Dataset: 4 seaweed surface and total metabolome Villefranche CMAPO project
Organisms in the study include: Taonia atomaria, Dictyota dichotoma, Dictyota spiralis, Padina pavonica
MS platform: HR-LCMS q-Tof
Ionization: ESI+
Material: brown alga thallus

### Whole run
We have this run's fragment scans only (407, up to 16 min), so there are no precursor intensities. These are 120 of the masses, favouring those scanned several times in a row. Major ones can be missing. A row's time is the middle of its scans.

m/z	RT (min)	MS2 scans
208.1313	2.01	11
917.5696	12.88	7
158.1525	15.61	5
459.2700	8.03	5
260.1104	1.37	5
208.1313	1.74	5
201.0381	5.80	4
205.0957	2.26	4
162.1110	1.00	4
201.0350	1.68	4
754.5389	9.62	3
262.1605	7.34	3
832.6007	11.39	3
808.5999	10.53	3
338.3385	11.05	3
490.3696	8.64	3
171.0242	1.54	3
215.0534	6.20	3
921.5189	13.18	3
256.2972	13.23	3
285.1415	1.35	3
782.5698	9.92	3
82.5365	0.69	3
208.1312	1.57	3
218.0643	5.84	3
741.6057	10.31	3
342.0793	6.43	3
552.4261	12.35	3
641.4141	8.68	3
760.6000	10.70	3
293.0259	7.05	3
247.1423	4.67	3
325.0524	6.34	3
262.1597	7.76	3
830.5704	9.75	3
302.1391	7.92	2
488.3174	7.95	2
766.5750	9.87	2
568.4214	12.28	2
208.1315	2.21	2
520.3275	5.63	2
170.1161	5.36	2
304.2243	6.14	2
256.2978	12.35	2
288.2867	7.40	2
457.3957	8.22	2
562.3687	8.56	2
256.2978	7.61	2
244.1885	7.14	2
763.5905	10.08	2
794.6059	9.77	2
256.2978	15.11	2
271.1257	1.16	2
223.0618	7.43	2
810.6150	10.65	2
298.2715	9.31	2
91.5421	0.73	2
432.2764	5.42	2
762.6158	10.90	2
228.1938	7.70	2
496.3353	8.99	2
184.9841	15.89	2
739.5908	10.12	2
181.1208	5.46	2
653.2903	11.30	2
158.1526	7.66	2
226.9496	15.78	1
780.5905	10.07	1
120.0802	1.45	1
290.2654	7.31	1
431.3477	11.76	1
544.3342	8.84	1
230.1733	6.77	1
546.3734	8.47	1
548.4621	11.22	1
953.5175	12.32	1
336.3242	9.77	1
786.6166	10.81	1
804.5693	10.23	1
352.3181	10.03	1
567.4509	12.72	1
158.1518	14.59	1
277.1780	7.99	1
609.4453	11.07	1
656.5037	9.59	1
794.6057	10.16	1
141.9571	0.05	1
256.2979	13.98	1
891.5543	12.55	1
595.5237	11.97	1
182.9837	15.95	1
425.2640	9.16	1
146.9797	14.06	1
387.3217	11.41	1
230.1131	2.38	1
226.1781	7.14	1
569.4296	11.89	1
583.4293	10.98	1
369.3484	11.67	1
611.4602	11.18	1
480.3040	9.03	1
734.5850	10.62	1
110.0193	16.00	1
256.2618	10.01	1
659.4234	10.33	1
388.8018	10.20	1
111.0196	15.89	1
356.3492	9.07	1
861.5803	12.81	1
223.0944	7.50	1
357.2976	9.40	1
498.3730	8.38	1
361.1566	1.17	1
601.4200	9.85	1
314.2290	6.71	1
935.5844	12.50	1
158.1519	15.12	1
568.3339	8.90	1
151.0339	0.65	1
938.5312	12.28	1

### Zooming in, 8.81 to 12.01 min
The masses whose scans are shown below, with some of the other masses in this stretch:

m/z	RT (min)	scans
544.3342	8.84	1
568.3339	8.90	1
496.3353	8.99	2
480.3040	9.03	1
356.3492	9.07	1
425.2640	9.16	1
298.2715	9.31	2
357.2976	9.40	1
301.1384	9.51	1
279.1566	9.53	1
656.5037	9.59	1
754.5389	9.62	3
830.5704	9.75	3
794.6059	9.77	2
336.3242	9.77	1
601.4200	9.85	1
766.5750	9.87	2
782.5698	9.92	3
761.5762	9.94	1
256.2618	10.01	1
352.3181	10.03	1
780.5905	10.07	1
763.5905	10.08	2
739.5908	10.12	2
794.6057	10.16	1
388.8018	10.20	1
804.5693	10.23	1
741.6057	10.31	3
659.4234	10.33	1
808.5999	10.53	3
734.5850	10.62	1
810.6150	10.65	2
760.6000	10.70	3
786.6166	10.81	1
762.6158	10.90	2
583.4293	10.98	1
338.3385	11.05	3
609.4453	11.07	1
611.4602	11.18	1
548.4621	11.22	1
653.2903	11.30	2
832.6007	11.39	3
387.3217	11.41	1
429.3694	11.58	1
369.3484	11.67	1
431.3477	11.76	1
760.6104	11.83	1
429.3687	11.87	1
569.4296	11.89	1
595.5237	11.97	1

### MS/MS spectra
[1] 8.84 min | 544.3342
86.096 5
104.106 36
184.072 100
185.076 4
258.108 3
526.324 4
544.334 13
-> Lipid: LPC 20:4 (C28H50NO7P, [M+H]+).
Peaks:
- 544.334 C28H51NO7P+ precursor
- 526.324 C28H49NO6P+ (loss of H2O)
- 184.072 C5H15NO4P+
- 104.106 C5H14NO+
- 86.096 C5H12N+

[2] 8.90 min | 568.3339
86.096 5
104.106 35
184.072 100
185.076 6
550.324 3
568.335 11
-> Lipid: LPC 22:6 (C30H50NO7P, [M+H]+).
Peaks:
- 568.335 C30H51NO7P+ precursor
- 184.072 C5H15NO4P+
- 104.106 C5H14NO+
- 86.096 C5H12N+

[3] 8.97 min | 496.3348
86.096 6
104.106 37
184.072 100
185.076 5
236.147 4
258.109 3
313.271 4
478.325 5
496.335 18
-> lysophosphatidylcholine; LPC 16:0; C24H50NO7P; [M+H]+.
Peaks:
- 496.335 C24H51NO7P+ precursor
- 478.325 C24H49NO6P+ (loss of H2O)
- 313.271 C19H37O3+
- 184.072 C5H15NO4P+
- 104.106 C5H14NO+
- 86.096 C5H12N+

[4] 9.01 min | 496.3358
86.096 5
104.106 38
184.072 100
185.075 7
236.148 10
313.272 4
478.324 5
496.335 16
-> lysophosphatidylcholine; LPC 16:0; C24H50NO7P; [M+H]+.
Peaks:
- 496.335 C24H51NO7P+ precursor
- 478.324 C24H49NO6P+ (loss of H2O)
- 184.072 C5H15NO4P+
- 104.106 C5H14NO+
- 86.096 C5H12N+

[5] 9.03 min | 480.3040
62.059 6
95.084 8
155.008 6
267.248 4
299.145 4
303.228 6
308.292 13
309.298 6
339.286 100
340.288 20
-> Lipid: LPE 18:1 (C23H46NO7P, [M+H]+). The chain is known only by its carbons and double bonds.
Peaks:
- 339.286 C21H39O3+
- 308.292 C20H38NO+
- 95.084 C7H11+
- 62.059 C2H8NO+

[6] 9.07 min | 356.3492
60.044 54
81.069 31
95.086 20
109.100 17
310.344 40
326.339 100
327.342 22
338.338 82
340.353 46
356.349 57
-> Ion C22H46NO2+, likely [M+H]+ of C22H45NO2; structure open. Estimated probability 0.80.
Possible structures for C22H45NO2 [M+H]+ (probability):
- 2-amino-1-hydroxydocosan-3-one, CCCCCCCCCCCCCCCCCCCC(=O)C(N)CO 16%
- something else 84%
Peaks:
- 356.349 C22H46NO2+ precursor
- 338.338 C22H44NO+ (loss of H2O)
- 326.339 C21H44NO+ (loss of CH2O)
- 310.344 C21H44N+ (loss of CH2O2)
- 109.100 C8H13+
- 95.086 C7H11+
- 81.069 C6H9+
- 60.044 C2H6NO+

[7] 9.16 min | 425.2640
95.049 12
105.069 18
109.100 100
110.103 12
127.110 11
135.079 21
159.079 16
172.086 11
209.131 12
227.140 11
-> Tentatively Apo-10a(2)-fucoxanthinal, CC(C=CC=O)=CC=CC=C(C)C=CC=C(C)C(=O)CC12OC1(C)CC(O)CC2(C)C or a related isomer (C27H36O4, [M+H]+). Estimated probability 0.50.
Possible structures for C27H36O4 [M+H]+ (probability):
- Apo-10a(2)-fucoxanthinal, CC(C=CC=O)=CC=CC=C(C)C=CC=C(C)C(=O)CC12OC1(C)CC(O)CC2(C)C 40%
- CC(C=CC=O)=CC=CC=C(C)C=CC=C(C)C(=O)CC(=O)C1(C)CC(O)CC1(C)C (in silico) 5%
- something else 55%
Peaks:
- 209.131 C16H17+
- 159.079 C11H11O+
- 135.079 C9H11O+
- 127.110 C8H15O+
- 109.100 C8H13+
- 105.069 C8H9+
- 95.049 C6H7O+

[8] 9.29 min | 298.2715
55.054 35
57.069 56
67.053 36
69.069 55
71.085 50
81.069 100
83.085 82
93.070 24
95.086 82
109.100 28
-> Composition C18H36NO2+; not identified further. Estimated probability 1.00.
Peaks:
- 109.100 C8H13+
- 95.086 C7H11+
- 93.070 C7H9+
- 83.085 C6H11+
- 81.069 C6H9+
- 71.085 C5H11+
- 69.069 C5H9+
- 67.053 C5H7+
- 57.069 C4H9+
- 55.054 C4H7+

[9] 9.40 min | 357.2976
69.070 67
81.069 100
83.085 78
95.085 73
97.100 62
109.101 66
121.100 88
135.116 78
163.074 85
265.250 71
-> [M+H]+ of MG 18:1, C21H40O4. Estimated probability 0.93.
Peaks:
- 265.250 C18H33O+ (loss of C3H8O3)
- 135.116 C10H15+
- 121.100 C9H13+
- 109.101 C8H13+
- 97.100 C7H13+
- 95.085 C7H11+
- 83.085 C6H11+
- 81.069 C6H9+
- 69.070 C5H9+

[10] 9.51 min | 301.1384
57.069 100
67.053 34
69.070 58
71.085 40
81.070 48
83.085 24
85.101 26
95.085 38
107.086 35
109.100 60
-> Ion C16H22NaO4+, likely [M+Na]+ of C16H22O4; structure open. Estimated probability 0.93.
Peaks:
- 109.100 C8H13+
- 107.086 C8H11+
- 95.085 C7H11+
- 85.101 C6H13+
- 83.085 C6H11+
- 81.070 C6H9+
- 71.085 C5H11+
- 69.070 C5H9+
- 67.053 C5H7+
- 57.069 C4H9+

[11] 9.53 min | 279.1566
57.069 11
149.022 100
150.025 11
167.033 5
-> Appears at about the same time as scan 10, and together they fit one molecule, C16H22O4, as [M+Na]+ there and [M+H]+ here. Tentatively Dibutyl phthalate, CCCCOC(=O)c1ccccc1C(=O)OCCCC or a related isomer (C16H22O4, [M+H]+). Estimated probability 0.55. Class: Benzene and substituted derivatives.
Peaks:
- 167.033 C8H7O4+
- 149.022 C8H5O3+
- 57.069 C4H9+

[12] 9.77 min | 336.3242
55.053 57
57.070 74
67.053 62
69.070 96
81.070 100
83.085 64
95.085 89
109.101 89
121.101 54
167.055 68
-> A weak lead: FA 22:2 amide, C22H41NO, [M+H]+. A better scan would help confirm this. Estimated probability 0.55.
Peaks:
- 121.101 C9H13+
- 109.101 C8H13+
- 95.085 C7H11+
- 83.085 C6H11+
- 81.070 C6H9+
- 69.070 C5H9+
- 67.053 C5H7+
- 57.070 C4H9+
- 55.053 C4H7+

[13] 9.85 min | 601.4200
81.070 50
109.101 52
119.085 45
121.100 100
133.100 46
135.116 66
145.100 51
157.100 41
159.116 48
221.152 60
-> Composition C40H57O4+; not identified further. Estimated probability 1.00. Class: Prenol lipids.
Peaks:
- 221.152 C14H21O2+
- 159.116 C12H15+
- 157.100 C12H13+
- 145.100 C11H13+
- 135.116 C10H15+
- 133.100 C10H13+
- 121.100 C9H13+
- 119.085 C9H11+
- 109.101 C8H13+
- 81.070 C6H9+

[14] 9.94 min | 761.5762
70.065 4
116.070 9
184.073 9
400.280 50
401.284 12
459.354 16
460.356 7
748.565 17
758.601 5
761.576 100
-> By mass alone: 116.070 C5H10NO2+, 70.065 C4H8N+.

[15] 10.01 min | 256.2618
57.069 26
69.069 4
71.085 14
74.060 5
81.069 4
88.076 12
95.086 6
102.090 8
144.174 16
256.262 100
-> Ion C16H34NO+, likely [M+H]+ of C16H33NO; structure open. Estimated probability 1.00.
Possible structures for C16H33NO [M+H]+ (probability):
- Palmitamide, CCCCCCCCCCCCCCCC(N)=O 20%
- something else 80%
Peaks:
- 256.262 C16H34NO+ precursor
- 144.174 C9H22N+
- 102.090 C5H12NO+
- 95.086 C7H11+
- 88.076 C4H10NO+
- 81.069 C6H9+
- 74.060 C3H8NO+
- 71.085 C5H11+
- 69.069 C5H9+
- 57.069 C4H9+

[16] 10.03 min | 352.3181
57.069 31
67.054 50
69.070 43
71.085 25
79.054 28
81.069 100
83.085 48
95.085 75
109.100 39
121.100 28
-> Composition C22H42NO2+; not identified further. Estimated probability 0.92.
Peaks:
- 121.100 C9H13+
- 109.100 C8H13+
- 95.085 C7H11+
- 83.085 C6H11+
- 81.069 C6H9+
- 79.054 C6H7+
- 71.085 C5H11+
- 69.070 C5H9+
- 67.054 C5H7+
- 57.069 C4H9+

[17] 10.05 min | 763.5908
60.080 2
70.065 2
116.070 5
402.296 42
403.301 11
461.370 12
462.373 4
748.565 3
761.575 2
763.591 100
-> By mass alone: 116.070 C5H10NO2+, 70.065 C4H8N+.

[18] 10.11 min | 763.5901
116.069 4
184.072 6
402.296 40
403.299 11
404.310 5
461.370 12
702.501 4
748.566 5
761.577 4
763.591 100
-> By mass alone: 116.069 C5H10NO2+.

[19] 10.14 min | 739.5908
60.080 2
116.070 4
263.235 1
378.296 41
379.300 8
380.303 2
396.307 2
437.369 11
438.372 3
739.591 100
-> By mass alone: 116.070 C5H10NO2+, 60.080 C3H10N+.

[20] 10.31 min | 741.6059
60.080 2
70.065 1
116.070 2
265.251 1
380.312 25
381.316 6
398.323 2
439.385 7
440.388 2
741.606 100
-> By mass alone: 116.070 C5H10NO2+, 70.065 C4H8N+, 60.080 C3H10N+.

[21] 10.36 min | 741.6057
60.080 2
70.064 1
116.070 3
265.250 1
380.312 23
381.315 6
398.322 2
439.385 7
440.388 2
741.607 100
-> By mass alone: 116.070 C5H10NO2+, 70.064 C4H8N+, 60.080 C3H10N+.

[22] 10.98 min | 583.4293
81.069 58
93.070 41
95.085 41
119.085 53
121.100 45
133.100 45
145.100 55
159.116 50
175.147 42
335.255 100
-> Formula only (level 4): C37H58O5, [M+H]+.
Peaks:
- 335.255 C21H35O3+
- 175.147 C13H19+
- 159.116 C12H15+
- 145.100 C11H13+
- 133.100 C10H13+
- 121.100 C9H13+
- 119.085 C9H11+
- 95.085 C7H11+
- 93.070 C7H9+
- 81.069 C6H9+

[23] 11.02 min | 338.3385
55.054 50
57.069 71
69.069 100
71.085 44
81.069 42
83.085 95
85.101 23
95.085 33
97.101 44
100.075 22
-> C22H43NO, seen as [M+H]+: FA 22:1 amide.
Peaks:
- 100.075 C5H10NO+
- 97.101 C7H13+
- 95.085 C7H11+
- 85.101 C6H13+
- 83.085 C6H11+
- 81.069 C6H9+
- 71.085 C5H11+
- 69.069 C5H9+
- 57.069 C4H9+
- 55.054 C4H7+

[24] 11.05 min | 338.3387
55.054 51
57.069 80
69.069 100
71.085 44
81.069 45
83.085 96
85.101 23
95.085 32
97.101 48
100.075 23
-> [M+H]+ of FA 22:1 amide, C22H43NO; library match, given at the level the spectrum supports. Class: fatty acid amide.
Peaks:
- 100.075 C5H10NO+
- 97.101 C7H13+
- 95.085 C7H11+
- 85.101 C6H13+
- 83.085 C6H11+
- 81.069 C6H9+
- 71.085 C5H11+
- 69.069 C5H9+
- 57.069 C4H9+
- 55.054 C4H7+

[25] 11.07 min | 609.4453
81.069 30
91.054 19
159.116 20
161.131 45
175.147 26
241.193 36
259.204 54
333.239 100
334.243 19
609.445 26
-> Best ion formula, uncertain: C39H61O5+.
Peaks:
- 609.445 C39H61O5+ precursor
- 333.239 C21H33O3+
- 259.204 C18H27O+
- 241.193 C18H25+
- 175.147 C13H19+
- 161.131 C12H17+
- 159.116 C12H15+
- 91.054 C7H7+
- 81.069 C6H9+

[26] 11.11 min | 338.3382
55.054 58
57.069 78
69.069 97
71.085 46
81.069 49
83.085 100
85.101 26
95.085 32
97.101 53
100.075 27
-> A weak lead: FA 22:1 amide, C22H43NO, [M+H]+. Estimated probability 0.58.
Peaks:
- 100.075 C5H10NO+
- 97.101 C7H13+
- 95.085 C7H11+
- 85.101 C6H13+
- 83.085 C6H11+
- 81.069 C6H9+
- 71.085 C5H11+
- 69.069 C5H9+
- 57.069 C4H9+
- 55.054 C4H7+

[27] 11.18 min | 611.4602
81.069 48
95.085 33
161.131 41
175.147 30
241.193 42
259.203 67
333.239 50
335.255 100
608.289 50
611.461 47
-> Best ion formula, uncertain: C39H63O5+.
Peaks:
- 611.461 C39H63O5+ precursor
- 335.255 C21H35O3+
- 333.239 C21H33O3+
- 259.203 C18H27O+
- 241.193 C18H25+
- 175.147 C13H19+
- 161.131 C12H17+
- 95.085 C7H11+
- 81.069 C6H9+

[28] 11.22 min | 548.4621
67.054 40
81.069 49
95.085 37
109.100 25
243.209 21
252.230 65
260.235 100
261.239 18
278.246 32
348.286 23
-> A weak lead: Cer 34:4;O3, C34H61NO4, [M+H]+. Estimated probability 0.80.
Peaks:
- 348.286 C22H38NO2+
- 278.246 C18H32NO+
- 260.235 C18H30N+
- 252.230 C16H30NO+
- 243.209 C18H27+
- 109.100 C8H13+
- 95.085 C7H11+
- 81.069 C6H9+
- 67.054 C5H7+

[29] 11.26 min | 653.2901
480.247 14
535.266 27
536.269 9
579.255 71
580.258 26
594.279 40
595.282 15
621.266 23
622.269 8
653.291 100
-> Ion C37H41N4O7+, likely [M+H]+ of C37H40N4O7; structure open.

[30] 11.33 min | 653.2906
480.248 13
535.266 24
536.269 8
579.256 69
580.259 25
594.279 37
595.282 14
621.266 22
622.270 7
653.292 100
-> Ion C37H41N4O7+, likely [M+H]+ of C37H40N4O7; structure open.

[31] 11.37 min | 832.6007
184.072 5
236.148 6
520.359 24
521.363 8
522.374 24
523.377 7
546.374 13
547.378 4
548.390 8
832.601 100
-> [M+H]+ of DGTS 42:10, C52H81NO7 (rule-based lipid annotation).
Peaks:
- 832.601 C52H82NO7+ precursor
- 548.390 C32H54NO6+
- 546.374 C32H52NO6+
- 522.374 C30H52NO6+
- 520.359 C30H50NO6+
- 236.148 C10H22NO5+

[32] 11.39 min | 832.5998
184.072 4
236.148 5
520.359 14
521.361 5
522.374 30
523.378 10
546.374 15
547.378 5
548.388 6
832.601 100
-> Lipid: DGTS 42:10 (C52H81NO7, [M+H]+).
Peaks:
- 832.601 C52H82NO7+ precursor
- 546.374 C32H52NO6+
- 522.374 C30H52NO6+
- 520.359 C30H50NO6+
- 236.148 C10H22NO5+

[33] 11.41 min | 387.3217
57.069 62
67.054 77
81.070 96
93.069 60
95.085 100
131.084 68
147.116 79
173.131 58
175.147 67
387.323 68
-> Composition C26H43O2+; not identified further. Estimated probability 0.99.
Peaks:
- 387.323 C26H43O2+ precursor
- 175.147 C13H19+
- 173.131 C13H17+
- 147.116 C11H15+
- 131.084 C10H11+
- 95.085 C7H11+
- 93.069 C7H9+
- 81.070 C6H9+
- 67.054 C5H7+
- 57.069 C4H9+

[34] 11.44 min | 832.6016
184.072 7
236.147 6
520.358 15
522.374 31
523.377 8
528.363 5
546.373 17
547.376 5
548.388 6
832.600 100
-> DGTS or DGTA betaine lipid; DGTS 42:10; C52H81NO7; [M+H]+.
Peaks:
- 832.600 C52H82NO7+ precursor
- 546.373 C32H52NO6+
- 528.363 C32H50NO5+
- 522.374 C30H52NO6+
- 520.358 C30H50NO6+
- 236.147 C10H22NO5+

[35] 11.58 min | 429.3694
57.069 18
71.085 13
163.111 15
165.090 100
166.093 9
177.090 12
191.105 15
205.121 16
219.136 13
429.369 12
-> Composition C29H49O2+; not identified further. Estimated probability 0.99.
Possible structures (probability):
- Cc1c(C)c2c(c(C)c1O)C=CC(C)(CCCC(C)CCCC(C)CCCC(C)C)O2 as [M+H]+ 12%
- Tocopherylquinone, CC1=C(C)C(=O)C(CCC(C)(O)CCCC(C)CCCC(C)CCCC(C)C)=C(C)C1=O as [M+H-H2O]+ 9%
- Cc1c(C)c2c(c(C)c1O)CCC(C)(CCCC(C)CCCC(C)CCCC(C)(C)O)O2 as [M+H-H2O]+ 4%
- 13-hydroxy-alpha-tocopherol, Cc1c(C)c2c(c(C)c1O)CCC(C)(CCCC(C)CCCC(C)CCCC(C)CO)O2 as [M+H-H2O]+ 3%
- something else 72%
Peaks:
- 429.369 C29H49O2+ precursor
- 219.136 C14H19O2+
- 205.121 C13H17O2+
- 191.105 C12H15O2+
- 177.090 C11H13O2+
- 165.090 C10H13O2+
- 163.111 C11H15O+
- 71.085 C5H11+
- 57.069 C4H9+

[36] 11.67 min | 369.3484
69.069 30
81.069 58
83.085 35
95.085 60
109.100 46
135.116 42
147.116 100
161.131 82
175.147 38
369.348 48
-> Composition C27H45+; not identified further. Estimated probability 1.00. Class: Steroids and steroid derivatives.
Peaks:
- 369.348 C27H45+ precursor
- 175.147 C13H19+
- 161.131 C12H17+
- 147.116 C11H15+
- 135.116 C10H15+
- 109.100 C8H13+
- 95.085 C7H11+
- 83.085 C6H11+
- 81.069 C6H9+
- 69.069 C5H9+

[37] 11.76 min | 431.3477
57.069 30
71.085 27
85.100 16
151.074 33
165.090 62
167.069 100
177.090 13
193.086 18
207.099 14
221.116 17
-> Composition C28H47O3+; not identified further. Estimated probability 0.93.
Possible structures for C28H46O3 [M+H]+ (probability):
- CC(=CCC1=C(O)C(C)=C(C)C(=O)C1=O)CCCC(C)CCCC(C)CCCC(C)C 12%
- CC1=C(C)C2=C(CCC(C)(CCCC(C)CCCC(C)CCCC(C)C)O2)C(=O)C1=O 3%
- Cc1c(O)cc2c(c1C)OC(C)(CCCC(C)CCCC(C)CCCC(C)C)CC2=O 3%
- something else 82%
Peaks:
- 221.116 C13H17O3+
- 207.099 C12H15O3+
- 177.090 C11H13O2+
- 167.069 C9H11O3+
- 165.090 C10H13O2+
- 151.074 C9H11O2+
- 85.100 C6H13+
- 71.085 C5H11+
- 57.069 C4H9+

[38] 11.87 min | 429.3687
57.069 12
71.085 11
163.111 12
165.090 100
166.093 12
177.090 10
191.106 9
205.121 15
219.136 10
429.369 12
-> Composition C29H49O2+; not identified further. Estimated probability 0.98. Class: Prenol lipids.
Possible structures for C29H48O2 [M+H]+ (probability):
- Cc1c(C)c2c(c(C)c1O)CCC(C)(C=CCC(C)CCCC(C)CCCC(C)C)O2 26%
- something else 74%
Peaks:
- 429.369 C29H49O2+ precursor
- 219.136 C14H19O2+
- 205.121 C13H17O2+
- 191.106 C12H15O2+
- 177.090 C11H13O2+
- 165.090 C10H13O2+
- 163.111 C11H15O+
- 71.085 C5H11+
- 57.069 C4H9+

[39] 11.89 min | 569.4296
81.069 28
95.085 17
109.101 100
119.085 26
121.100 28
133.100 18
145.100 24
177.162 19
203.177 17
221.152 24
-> Ion C40H57O2+, likely [M+H]+ of C40H56O2; structure open. Estimated probability 0.90. Class: Prenol lipids.
Peaks:
- 221.152 C14H21O2+
- 203.177 C15H23+
- 177.162 C13H21+
- 145.100 C11H13+
- 133.100 C10H13+
- 121.100 C9H13+
- 119.085 C9H11+
- 109.101 C8H13+
- 95.085 C7H11+
- 81.069 C6H9+

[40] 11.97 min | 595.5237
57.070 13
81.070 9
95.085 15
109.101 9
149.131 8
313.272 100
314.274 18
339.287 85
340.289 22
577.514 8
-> Best ion formula, uncertain: C37H71O5+.
Peaks:
- 577.514 C37H69O4+ (loss of H2O)
- 339.287 C21H39O3+
- 313.272 C19H37O3+
- 149.131 C11H17+
- 109.101 C8H13+
- 95.085 C7H11+
- 81.070 C6H9+
- 57.070 C4H9+

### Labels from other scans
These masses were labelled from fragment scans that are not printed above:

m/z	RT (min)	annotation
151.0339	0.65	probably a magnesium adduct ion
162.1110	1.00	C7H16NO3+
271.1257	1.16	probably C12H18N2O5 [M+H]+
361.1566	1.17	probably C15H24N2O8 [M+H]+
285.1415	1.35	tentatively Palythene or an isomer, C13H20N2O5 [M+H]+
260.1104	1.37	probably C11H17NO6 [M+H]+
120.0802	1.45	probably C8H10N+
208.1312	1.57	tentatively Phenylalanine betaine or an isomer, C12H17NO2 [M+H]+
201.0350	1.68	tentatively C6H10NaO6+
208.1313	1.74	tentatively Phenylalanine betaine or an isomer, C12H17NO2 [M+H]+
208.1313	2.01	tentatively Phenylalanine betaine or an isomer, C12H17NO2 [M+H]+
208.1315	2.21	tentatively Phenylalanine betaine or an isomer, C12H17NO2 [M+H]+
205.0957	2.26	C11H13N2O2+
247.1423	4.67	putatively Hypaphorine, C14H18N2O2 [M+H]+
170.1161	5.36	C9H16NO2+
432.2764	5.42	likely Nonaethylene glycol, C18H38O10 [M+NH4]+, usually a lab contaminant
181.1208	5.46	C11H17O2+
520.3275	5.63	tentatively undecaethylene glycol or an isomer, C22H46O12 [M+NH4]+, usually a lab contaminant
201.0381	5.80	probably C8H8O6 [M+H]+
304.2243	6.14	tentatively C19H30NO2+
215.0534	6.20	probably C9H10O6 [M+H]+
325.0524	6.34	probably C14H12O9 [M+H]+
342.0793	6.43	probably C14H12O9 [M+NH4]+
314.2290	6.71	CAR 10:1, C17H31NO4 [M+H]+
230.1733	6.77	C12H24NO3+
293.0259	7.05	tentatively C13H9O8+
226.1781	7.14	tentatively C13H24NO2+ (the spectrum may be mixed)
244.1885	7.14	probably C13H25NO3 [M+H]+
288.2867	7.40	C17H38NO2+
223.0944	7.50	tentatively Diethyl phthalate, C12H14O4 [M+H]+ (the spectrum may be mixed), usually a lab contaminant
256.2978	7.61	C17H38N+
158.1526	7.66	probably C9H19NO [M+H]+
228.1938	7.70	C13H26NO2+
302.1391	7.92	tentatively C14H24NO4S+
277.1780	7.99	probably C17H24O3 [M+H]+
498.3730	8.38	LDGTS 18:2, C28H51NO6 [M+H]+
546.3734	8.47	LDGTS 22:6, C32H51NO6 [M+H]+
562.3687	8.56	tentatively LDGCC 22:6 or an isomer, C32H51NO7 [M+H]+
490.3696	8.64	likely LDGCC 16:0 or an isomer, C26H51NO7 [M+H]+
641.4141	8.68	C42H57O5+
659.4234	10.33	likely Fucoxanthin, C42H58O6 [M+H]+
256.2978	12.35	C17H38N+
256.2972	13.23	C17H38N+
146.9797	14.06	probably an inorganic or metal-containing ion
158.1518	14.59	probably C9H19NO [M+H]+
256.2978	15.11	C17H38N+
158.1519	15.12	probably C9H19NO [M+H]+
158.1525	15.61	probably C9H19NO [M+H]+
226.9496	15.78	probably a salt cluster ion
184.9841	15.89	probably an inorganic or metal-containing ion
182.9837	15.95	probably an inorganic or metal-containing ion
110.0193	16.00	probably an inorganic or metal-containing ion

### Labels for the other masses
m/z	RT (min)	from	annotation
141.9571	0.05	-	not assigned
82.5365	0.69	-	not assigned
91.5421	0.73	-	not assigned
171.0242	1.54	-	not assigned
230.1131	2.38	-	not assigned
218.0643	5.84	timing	probably [M+NH4]+ of the molecule that gives 201.0381 (C8H8O6)
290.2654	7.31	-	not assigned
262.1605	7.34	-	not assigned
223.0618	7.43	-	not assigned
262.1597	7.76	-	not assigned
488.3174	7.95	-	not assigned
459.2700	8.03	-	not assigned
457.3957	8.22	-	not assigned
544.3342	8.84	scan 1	LPC 20:4, C28H50NO7P [M+H]+
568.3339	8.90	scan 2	LPC 22:6, C30H50NO7P [M+H]+
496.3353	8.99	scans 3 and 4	LPC 16:0, C24H50NO7P [M+H]+
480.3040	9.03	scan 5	LPE 18:1, C23H46NO7P [M+H]+
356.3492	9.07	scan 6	probably C22H45NO2 [M+H]+
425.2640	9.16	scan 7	tentatively Apo-10a(2)-fucoxanthinal or an isomer, C27H36O4 [M+H]+
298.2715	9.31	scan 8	C18H36NO2+
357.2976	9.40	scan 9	MG 18:1, C21H40O4 [M+H]+
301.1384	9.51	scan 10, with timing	probably [M+Na]+ of the molecule that gives 279.1566 (tentatively Dibutyl phthalate or an isomer), usually a lab contaminant
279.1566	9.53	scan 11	tentatively Dibutyl phthalate or an isomer, C16H22O4 [M+H]+, usually a lab contaminant
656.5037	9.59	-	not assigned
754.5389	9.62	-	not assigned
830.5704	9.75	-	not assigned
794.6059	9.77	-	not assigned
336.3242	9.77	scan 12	tentatively FA 22:2 amide, C22H41NO [M+H]+, usually a lab contaminant
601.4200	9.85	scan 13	C40H57O4+
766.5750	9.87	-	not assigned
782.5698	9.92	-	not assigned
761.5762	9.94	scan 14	not assigned
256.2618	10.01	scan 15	probably C16H33NO [M+H]+
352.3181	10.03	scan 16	C22H42NO2+
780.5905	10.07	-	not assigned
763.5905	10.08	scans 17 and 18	not assigned
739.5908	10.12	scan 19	not assigned
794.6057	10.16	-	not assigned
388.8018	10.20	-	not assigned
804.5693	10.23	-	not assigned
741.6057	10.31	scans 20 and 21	not assigned
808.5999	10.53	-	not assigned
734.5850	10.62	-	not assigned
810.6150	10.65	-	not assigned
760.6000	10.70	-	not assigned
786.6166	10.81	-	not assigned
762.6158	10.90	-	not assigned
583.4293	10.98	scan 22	probably C37H58O5 [M+H]+
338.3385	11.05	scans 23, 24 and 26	putatively FA 22:1 amide, C22H43NO [M+H]+, usually a lab contaminant
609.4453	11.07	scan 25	tentatively C39H61O5+
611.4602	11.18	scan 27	tentatively C39H63O5+
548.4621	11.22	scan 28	tentatively Cer 34:4;O3, C34H61NO4 [M+H]+
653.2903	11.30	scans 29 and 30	probably C37H40N4O7 [M+H]+
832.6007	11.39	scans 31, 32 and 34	DGTS 42:10, C52H81NO7 [M+H]+
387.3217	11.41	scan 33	C26H43O2+
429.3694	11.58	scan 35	C29H49O2+
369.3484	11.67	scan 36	C27H45+
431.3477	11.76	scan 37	C28H47O3+
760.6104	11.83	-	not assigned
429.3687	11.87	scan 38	C29H49O2+
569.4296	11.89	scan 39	probably C40H56O2 [M+H]+
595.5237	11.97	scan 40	tentatively C37H71O5+
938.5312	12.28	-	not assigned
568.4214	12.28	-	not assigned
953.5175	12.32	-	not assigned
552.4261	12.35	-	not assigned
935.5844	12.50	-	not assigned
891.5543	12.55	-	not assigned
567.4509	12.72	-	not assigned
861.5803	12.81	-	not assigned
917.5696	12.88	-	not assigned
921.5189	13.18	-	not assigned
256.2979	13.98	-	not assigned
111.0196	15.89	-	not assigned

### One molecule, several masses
- At 5.80 min, 2 masses probably come from one molecule, C8H8O6: 201.0381 [M+H]+ and 218.0643 [M+NH4]+.
- At 9.53 min, 2 masses probably come from one molecule, tentatively Dibutyl phthalate or an isomer (C16H22O4), usually a lab contaminant: 279.1566 [M+H]+ and 301.1384 [M+Na]+.